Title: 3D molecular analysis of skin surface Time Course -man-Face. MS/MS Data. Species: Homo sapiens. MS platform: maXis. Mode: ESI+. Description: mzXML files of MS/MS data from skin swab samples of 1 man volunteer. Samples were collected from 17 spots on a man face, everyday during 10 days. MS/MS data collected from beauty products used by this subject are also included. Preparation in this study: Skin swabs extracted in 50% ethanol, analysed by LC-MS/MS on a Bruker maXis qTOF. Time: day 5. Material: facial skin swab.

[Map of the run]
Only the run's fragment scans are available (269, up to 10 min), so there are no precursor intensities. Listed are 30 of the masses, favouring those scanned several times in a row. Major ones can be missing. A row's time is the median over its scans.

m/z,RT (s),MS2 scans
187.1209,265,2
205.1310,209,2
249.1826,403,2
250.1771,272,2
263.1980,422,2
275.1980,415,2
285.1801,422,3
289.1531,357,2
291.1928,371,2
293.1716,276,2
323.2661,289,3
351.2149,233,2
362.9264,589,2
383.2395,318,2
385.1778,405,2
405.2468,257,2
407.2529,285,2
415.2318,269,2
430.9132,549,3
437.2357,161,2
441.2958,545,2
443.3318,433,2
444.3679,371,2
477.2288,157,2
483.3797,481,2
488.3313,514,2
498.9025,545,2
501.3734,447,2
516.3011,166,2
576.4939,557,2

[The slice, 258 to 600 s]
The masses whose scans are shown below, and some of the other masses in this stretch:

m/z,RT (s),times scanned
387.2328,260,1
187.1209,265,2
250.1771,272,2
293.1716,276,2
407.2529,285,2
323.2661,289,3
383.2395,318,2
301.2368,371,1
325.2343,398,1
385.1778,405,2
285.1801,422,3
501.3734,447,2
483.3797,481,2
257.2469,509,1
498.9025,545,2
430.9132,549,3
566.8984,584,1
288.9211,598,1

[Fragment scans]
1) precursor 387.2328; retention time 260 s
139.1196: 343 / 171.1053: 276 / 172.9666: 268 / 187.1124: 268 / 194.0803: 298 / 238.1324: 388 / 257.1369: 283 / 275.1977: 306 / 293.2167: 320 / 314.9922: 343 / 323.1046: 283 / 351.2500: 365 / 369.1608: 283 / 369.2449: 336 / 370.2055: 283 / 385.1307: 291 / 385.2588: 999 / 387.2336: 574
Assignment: Ion formula probably C21H33F2O4+. Another ion of the same compound would help confirm this. Some main peaks are unassigned, so the spectrum may be mixed.

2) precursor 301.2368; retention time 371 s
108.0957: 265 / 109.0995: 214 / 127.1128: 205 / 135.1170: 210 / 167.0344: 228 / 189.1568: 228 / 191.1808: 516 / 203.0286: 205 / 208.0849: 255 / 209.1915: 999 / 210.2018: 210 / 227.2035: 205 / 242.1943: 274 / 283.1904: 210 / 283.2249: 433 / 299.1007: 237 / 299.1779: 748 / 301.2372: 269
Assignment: Ion formula probably C17H33O4+. This scan alone may not settle the call. Some main peaks are unassigned, so the spectrum may be mixed.

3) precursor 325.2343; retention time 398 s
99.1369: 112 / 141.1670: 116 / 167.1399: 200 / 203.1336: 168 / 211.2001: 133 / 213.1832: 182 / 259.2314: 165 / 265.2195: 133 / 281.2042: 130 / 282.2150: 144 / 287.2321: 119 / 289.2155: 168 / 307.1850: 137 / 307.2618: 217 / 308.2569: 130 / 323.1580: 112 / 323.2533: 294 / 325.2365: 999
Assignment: The ion is C17H34NaO4+. Another ion of the same compound would help confirm this. Some main peaks are unassigned, so the spectrum may be mixed.

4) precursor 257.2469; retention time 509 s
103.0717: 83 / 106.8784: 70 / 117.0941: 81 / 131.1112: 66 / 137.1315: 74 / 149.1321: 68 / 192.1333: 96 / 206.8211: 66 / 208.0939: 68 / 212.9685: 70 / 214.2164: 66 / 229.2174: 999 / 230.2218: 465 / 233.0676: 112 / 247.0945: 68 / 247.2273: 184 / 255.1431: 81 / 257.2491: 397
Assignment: Tentatively Ethyl myristate, CCCCCCCCCCCCCC(=O)OCC or a related isomer (C16H32O2, [M+H]+). Class: Fatty Acyls.
Peak formulas, by exact mass:
  137.1315 C10H17+
  229.2174 C14H29O2+ loss of C2H4
  257.2491 C16H33O2+ precursor
Possible structures for C16H32O2 [M+H]+ (probability):
  Ethyl myristate, CCCCCCCCCCCCCC(=O)OCC: 26%
  Methyl pentadecanoate, CCCCCCCCCCCCCCC(=O)OC: 6%
  not listed: 68%

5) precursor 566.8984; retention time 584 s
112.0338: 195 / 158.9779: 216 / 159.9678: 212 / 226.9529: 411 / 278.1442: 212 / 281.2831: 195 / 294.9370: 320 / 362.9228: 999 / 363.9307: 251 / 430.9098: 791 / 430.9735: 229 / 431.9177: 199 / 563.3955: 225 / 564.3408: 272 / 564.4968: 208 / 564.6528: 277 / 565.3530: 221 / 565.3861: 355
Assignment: Likely inorganic or metal-containing ion.

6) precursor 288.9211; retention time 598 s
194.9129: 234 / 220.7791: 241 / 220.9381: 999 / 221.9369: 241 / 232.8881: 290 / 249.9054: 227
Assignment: Likely inorganic or metal-containing ion.

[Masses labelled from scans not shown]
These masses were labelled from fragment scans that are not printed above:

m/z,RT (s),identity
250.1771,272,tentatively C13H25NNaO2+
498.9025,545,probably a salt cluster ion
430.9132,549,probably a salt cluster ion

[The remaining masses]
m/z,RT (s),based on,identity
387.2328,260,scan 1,tentatively C21H33F2O4+ (the spectrum may be mixed)
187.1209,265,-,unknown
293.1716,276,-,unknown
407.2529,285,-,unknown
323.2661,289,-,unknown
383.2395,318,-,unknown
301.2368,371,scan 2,tentatively C17H33O4+ (the spectrum may be mixed)
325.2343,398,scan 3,probably C17H34NaO4+ (the spectrum may be mixed)
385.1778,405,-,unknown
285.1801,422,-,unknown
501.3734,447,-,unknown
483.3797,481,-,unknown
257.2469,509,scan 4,"tentatively Ethyl myristate or an isomer, C16H32O2 [M+H]+"
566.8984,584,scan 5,probably an inorganic or metal-containing ion
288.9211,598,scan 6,probably an inorganic or metal-containing ion